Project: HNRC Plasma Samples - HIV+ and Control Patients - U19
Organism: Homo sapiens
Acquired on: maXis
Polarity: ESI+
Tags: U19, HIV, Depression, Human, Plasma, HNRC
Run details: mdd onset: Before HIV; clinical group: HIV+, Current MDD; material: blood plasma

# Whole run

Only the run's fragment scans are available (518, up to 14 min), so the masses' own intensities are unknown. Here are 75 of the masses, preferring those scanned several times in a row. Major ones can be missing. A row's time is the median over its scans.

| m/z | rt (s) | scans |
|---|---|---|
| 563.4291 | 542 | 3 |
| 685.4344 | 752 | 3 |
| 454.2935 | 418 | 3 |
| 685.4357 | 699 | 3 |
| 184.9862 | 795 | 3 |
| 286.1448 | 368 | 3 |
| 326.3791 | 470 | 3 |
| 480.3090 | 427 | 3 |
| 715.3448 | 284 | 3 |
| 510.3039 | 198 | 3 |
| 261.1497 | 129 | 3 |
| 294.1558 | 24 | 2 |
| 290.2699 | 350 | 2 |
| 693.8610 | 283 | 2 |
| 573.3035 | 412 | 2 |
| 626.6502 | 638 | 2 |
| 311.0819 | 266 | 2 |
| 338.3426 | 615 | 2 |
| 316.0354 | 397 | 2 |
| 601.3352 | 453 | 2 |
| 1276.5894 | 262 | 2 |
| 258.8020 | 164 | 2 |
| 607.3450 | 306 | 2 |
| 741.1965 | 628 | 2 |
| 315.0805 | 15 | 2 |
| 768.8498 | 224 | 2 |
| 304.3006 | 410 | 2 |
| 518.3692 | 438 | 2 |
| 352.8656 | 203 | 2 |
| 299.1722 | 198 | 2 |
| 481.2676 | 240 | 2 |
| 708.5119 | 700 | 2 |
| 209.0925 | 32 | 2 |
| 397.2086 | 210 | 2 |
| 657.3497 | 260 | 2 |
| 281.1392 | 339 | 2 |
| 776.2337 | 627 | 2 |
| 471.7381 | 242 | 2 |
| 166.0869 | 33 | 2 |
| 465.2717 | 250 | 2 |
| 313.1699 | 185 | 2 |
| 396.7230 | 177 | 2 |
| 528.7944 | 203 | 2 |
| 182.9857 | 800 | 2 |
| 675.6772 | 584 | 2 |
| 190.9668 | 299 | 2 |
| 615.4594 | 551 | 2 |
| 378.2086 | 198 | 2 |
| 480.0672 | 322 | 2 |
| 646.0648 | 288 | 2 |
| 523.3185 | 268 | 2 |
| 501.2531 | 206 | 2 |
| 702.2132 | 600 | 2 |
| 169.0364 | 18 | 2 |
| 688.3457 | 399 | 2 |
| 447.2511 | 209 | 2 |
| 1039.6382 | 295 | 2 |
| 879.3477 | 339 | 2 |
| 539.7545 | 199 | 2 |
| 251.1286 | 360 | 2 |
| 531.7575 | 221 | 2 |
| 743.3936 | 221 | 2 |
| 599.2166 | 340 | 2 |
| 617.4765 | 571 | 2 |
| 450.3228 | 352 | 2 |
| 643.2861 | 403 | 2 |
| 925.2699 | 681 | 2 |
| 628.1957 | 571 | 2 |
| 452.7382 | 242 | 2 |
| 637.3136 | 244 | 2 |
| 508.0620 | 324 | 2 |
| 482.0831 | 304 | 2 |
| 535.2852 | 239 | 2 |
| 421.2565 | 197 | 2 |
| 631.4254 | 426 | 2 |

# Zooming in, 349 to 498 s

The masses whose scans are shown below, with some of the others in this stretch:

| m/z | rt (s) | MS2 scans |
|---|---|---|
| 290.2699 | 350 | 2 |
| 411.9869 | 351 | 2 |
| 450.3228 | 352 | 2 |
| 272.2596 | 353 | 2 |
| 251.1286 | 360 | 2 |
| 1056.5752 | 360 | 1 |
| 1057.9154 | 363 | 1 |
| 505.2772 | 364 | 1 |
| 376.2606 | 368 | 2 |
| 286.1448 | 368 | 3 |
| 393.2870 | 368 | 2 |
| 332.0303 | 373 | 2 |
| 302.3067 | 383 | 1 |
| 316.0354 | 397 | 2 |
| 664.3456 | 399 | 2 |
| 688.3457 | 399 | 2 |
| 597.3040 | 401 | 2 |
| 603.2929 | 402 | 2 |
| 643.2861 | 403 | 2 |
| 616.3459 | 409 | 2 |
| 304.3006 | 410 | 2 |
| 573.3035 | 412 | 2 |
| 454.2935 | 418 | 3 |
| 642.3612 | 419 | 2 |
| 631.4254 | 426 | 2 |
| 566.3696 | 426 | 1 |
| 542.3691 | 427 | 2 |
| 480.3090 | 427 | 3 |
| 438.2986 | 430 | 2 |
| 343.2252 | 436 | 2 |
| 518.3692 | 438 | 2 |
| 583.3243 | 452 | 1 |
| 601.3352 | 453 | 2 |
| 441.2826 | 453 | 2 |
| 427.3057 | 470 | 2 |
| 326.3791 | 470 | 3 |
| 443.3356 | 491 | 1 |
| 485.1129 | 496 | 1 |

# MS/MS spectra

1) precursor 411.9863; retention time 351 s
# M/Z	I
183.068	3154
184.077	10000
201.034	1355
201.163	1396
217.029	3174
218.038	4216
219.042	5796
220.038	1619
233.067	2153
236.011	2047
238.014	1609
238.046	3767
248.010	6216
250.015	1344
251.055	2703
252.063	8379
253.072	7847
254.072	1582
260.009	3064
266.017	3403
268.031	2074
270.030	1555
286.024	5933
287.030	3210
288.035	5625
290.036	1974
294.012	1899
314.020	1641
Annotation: [M+H]+ of C14H9ClF3NO6S; a weak lead is O=C1Nc2c(OS(=O)(=O)O)cc(Cl)cc2C(C#CC2CC2)(C(F)(F)F)O1 or something close to it.
Peak formulas, by exact mass:
- 314.020: C14H8ClF3NO2+ (loss of H2O4S)
- 287.030: C13H10ClF2O3+
- 286.024: C13H8ClF3NO+
- 270.030: C13H8ClF3N+
- 268.031: C13H10ClFO3+•
- 260.009: C11H6ClF3NO+
- 253.072: C13H10F3NO+•
- 252.063: C13H9F3NO+
- 220.038: C12H5F3N+
- 219.042: C13H6F3+
- 218.038: C12H9ClNO+
- 217.029: C12H8ClNO+•
- 201.034: C12H8ClN+•
- 184.077: C12H10NO+
- 183.068: C12H9NO+•
Candidates for C14H9ClF3NO6S [M+H]+, with the chance of each:
- O=C1Nc2c(OS(=O)(=O)O)cc(Cl)cc2C(C#CC2CC2)(C(F)(F)F)O1 (0.41)
- O=C1Nc2cc(OS(=O)(=O)O)c(Cl)cc2C(C#CC2CC2)(C(F)(F)F)O1 (in silico) (0.05)
- something else (0.54)

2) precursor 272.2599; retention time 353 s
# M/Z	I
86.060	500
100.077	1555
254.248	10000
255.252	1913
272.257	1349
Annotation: Likely formula C16H33NO2 ([M+H]+, ion C16H34NO2+).
Peak formulas, by exact mass:
- 254.248: C16H32NO+ (loss of H2O)
- 100.077: C5H10NO+
- 86.060: C4H8NO+
Candidates for C16H33NO2 [M+H]+, with the chance of each:
- CCCCCCCCCCCCN1CCOC(O)C1 (in silico) (0.11)
- something else (0.89)

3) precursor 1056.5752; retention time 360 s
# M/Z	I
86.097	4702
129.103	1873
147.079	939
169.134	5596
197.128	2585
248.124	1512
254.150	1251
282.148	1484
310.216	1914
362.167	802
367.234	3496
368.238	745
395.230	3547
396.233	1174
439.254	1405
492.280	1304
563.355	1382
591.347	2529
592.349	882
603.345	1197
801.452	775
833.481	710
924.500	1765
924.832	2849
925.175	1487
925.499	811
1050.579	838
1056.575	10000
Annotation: By mass alone: 86.097 C5H12N+. No formula scored well. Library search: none.

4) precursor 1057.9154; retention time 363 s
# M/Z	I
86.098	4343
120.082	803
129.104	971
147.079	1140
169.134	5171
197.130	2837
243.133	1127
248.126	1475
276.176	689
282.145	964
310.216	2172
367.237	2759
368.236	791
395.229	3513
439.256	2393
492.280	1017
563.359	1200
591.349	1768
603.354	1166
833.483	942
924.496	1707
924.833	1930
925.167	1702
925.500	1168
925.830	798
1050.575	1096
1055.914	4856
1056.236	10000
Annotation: By mass alone: 120.082 C8H10N+, 86.098 C5H12N+. No formula scored well. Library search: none.

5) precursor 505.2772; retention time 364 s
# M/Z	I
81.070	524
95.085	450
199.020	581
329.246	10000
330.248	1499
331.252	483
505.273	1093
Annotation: Likely formula C26H42O8 ([M+Na]+, ion C26H42NaO8+).
Peak formulas, by exact mass:
- 329.246: C20H34NaO2+
- 95.085: C7H11+
- 81.070: C6H9+

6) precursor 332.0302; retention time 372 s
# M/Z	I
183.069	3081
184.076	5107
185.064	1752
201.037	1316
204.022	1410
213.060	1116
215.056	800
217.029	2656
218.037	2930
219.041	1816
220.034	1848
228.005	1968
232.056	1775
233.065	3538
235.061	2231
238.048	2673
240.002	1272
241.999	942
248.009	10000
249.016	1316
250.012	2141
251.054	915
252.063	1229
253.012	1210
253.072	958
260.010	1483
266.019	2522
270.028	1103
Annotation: Neutral losses: HPO3 to 252.063. No formula scored well. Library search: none. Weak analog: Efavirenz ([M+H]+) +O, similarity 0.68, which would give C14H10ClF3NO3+.

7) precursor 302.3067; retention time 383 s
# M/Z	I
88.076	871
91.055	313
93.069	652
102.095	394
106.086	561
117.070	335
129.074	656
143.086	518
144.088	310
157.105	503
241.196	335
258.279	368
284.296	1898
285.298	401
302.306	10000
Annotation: Likely formula C18H39NO2 ([M+H]+, ion C18H40NO2+).

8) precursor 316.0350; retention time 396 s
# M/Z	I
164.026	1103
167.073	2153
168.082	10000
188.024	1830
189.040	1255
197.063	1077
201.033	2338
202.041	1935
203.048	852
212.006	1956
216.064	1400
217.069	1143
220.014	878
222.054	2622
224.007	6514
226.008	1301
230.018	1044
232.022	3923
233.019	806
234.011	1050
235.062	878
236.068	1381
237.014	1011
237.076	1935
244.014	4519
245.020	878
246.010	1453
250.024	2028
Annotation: Tentatively Efavirenz, O=C1Nc2ccc(Cl)cc2C(C#CC2CC2)(C(F)(F)F)O1 (C14H9ClF3NO2, [M+H]+).
Peak formulas, by exact mass:
- 245.020: C11H8ClF2O2+ (loss of C3H2FN)
- 244.014: C11H6ClF3N+ (loss of C3H4O2)
- 237.076: C13H10F3N+•
- 237.014: C12H7ClFO2+ (loss of C2H3F2N)
- 226.008: C10H6ClFNO2+ (loss of C4H4F2)
- 222.054: C12H7F3N+ (loss of C2H3ClO2)
- 220.014: C9H6ClF3N+ (loss of C5H4O2)
- 212.006: C10H6ClFO2+•
- 168.082: C12H10N+
- 164.026: C9H7ClN+
Candidates for C14H9ClF3NO2 [M+H]+, with the chance of each:
- Efavirenz, O=C1Nc2ccc(Cl)cc2C(C#CC2CC2)(C(F)(F)F)O1 (0.65)
- C#CC1(C2(C(F)(F)F)OC(=O)Nc3ccc(Cl)cc32)CC1 (0.11)
- CC=CC#CC1(C(F)(F)F)OC(=O)Nc2ccc(Cl)cc21 (0.04)
- C=C(C)C#CC1(C(F)(F)F)OC(=O)Nc2ccc(Cl)cc21 (0.03)
- O=C1OC(C#CC2CC2)(C(F)(F)F)c2ccccc2N1Cl (0.03)
- something else (0.14)

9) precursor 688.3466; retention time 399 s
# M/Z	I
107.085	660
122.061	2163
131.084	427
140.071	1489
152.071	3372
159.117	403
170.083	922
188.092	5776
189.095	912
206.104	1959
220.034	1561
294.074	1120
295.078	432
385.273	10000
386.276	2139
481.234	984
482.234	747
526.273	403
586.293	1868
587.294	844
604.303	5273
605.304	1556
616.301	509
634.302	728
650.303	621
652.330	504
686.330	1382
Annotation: [M+H]+ of C33H54NO12P; a weak lead is CCC=CCC=CCC=CCC=CCC=CCC=CCCC(=O)OC(CO)COP(=O)(O)OCCNCC1(O)OCC(O)C(O)C1O or something close to it.
Peak formulas, by exact mass:
- 652.330: C33H51NO10P+ (loss of 2 H2O)
- 634.302: C29H49NO12P+ (loss of C4H6)
- 604.303: C29H49O11P+•
- 526.273: C30H41NO5P+
- 482.234: C24H37NO7P+
- 385.273: C18H42O6P+
- 294.074: C10H17NO7P+
- 206.104: C8H16NO5+
- 188.092: C8H14NO4+
- 159.117: C12H15+
- 152.071: C8H10NO2+
- 140.071: C7H10NO2+
- 122.061: C7H8NO+
- 107.085: C8H11+
Candidates for C33H54NO12P [M+H]+, with the chance of each:
- CCC=CCC=CCC=CCC=CCC=CCC=CCCC(=O)OC(CO)COP(=O)(O)OCCNCC1(O)OCC(O)C(O)C1O (0.37)
- CCC=CCC=CCC=CCC=CCC=CCC=CCCC(=O)OCC(O)COP(=O)(O)OCCNCC1(O)OCC(O)C(O)C1O (0.33)
- something else (0.30)

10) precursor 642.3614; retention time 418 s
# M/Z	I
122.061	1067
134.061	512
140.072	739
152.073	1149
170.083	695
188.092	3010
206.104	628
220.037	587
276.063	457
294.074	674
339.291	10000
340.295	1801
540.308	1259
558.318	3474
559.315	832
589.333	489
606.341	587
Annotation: By mass alone: 170.083 C8H12NO3+, 140.072 C7H10NO2+, 122.061 C7H8NO+. No formula scored well. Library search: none.

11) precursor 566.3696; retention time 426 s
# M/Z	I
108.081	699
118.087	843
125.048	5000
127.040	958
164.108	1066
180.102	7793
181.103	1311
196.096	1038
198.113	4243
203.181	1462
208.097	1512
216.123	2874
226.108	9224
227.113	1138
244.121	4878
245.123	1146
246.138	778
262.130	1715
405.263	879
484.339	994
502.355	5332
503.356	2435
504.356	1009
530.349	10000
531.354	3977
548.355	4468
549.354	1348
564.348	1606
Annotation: Neutral losses: 2 H2O to 530.349, CH2O2 + H2O to 502.355. By mass alone: 118.087 C5H12NO2+, 108.081 C7H10N+. No formula scored well. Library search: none.

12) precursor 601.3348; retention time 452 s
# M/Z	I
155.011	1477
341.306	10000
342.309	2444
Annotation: Likely the lipid LPI 18:0 (C27H53O12P, [M+H]+).
Peak formulas, by exact mass:
- 341.306: C21H41O3+
- 155.011: C3H8O5P+

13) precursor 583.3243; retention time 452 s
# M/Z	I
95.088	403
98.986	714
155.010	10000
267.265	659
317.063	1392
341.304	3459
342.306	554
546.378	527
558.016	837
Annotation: Likely the lipid LPI 18:0 (C27H53O12P, [M+H-H2O]+).
Peak formulas, by exact mass:
- 155.010: C3H8O5P+

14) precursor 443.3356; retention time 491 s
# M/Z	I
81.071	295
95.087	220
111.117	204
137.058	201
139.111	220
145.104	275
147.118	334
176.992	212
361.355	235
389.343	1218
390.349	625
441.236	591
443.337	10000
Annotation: By mass alone: 147.118 C11H15+, 111.117 C8H15+, 81.071 C6H9+. No formula scored well. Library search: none.

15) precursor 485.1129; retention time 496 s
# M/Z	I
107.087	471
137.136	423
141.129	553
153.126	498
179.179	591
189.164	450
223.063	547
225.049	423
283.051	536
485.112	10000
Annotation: The ion is C23H21F3N2NaO3S+. Another ion of the same compound would help confirm this.

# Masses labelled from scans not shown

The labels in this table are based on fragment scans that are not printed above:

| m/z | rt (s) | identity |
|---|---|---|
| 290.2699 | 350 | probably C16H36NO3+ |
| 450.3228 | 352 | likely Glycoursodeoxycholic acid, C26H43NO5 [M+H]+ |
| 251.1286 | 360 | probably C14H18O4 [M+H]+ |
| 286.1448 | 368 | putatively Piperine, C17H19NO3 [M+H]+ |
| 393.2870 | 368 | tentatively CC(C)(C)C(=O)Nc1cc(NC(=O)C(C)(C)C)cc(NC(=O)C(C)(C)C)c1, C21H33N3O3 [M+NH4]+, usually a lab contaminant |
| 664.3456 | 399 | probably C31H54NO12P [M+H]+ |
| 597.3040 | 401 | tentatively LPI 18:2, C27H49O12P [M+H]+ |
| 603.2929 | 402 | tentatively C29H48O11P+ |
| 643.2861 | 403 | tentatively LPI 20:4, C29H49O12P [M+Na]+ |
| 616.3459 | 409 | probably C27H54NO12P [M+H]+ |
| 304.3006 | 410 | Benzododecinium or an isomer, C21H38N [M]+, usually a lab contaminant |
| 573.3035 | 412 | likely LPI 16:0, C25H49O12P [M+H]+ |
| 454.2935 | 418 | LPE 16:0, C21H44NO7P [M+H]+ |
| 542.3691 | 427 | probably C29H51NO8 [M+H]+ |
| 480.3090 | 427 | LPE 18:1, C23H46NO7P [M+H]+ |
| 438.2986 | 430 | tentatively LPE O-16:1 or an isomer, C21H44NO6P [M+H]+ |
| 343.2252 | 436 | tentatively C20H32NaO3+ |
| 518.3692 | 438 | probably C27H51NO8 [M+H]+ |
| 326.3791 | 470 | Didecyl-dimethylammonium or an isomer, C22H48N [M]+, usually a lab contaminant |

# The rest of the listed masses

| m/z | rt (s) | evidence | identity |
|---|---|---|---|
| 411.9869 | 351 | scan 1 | tentatively O=C1Nc2c(OS(=O)(=O)O)cc(Cl)cc2C(C#CC2CC2)(C(F)(F)F)O1 or an isomer, C14H9ClF3NO6S [M+H]+ |
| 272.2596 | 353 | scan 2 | probably C16H33NO2 [M+H]+ |
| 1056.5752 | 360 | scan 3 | unlabelled |
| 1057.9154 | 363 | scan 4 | unlabelled |
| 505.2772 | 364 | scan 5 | probably C26H42O8 [M+Na]+ |
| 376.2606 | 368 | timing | probably [M+H]+ of the molecule that gives 393.2870 (C21H33N3O3), usually a lab contaminant |
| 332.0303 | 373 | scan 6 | unlabelled |
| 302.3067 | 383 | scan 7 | probably C18H39NO2 [M+H]+ |
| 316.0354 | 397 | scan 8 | tentatively Efavirenz, C14H9ClF3NO2 [M+H]+ |
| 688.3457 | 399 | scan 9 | tentatively CCC=CCC=CCC=CCC=CCC=CCC=CCCC(=O)OC(CO)COP(=O)(O)OCCNCC1(O)OCC(O)C(O)C1O or an isomer, C33H54NO12P [M+H]+ |
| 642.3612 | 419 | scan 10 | unlabelled |
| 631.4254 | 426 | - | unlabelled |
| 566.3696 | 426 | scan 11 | unlabelled |
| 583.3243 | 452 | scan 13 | likely LPI 18:0, C27H53O12P [M+H-H2O]+ |
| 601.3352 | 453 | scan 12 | likely LPI 18:0, C27H53O12P [M+H]+ |
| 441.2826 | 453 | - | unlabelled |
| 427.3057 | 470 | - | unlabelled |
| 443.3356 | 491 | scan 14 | unlabelled |
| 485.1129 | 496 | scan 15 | probably C23H21F3N2NaO3S+ |

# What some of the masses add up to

- At 368 s, 2 masses probably come from one molecule, tentatively CC(C)(C)C(=O)Nc1cc(NC(=O)C(C)(C)C)cc(NC(=O)C(C)(C)C)c1 (C21H33N3O3), usually a lab contaminant: 393.2870 [M+NH4]+ and 376.2606 [M+H]+.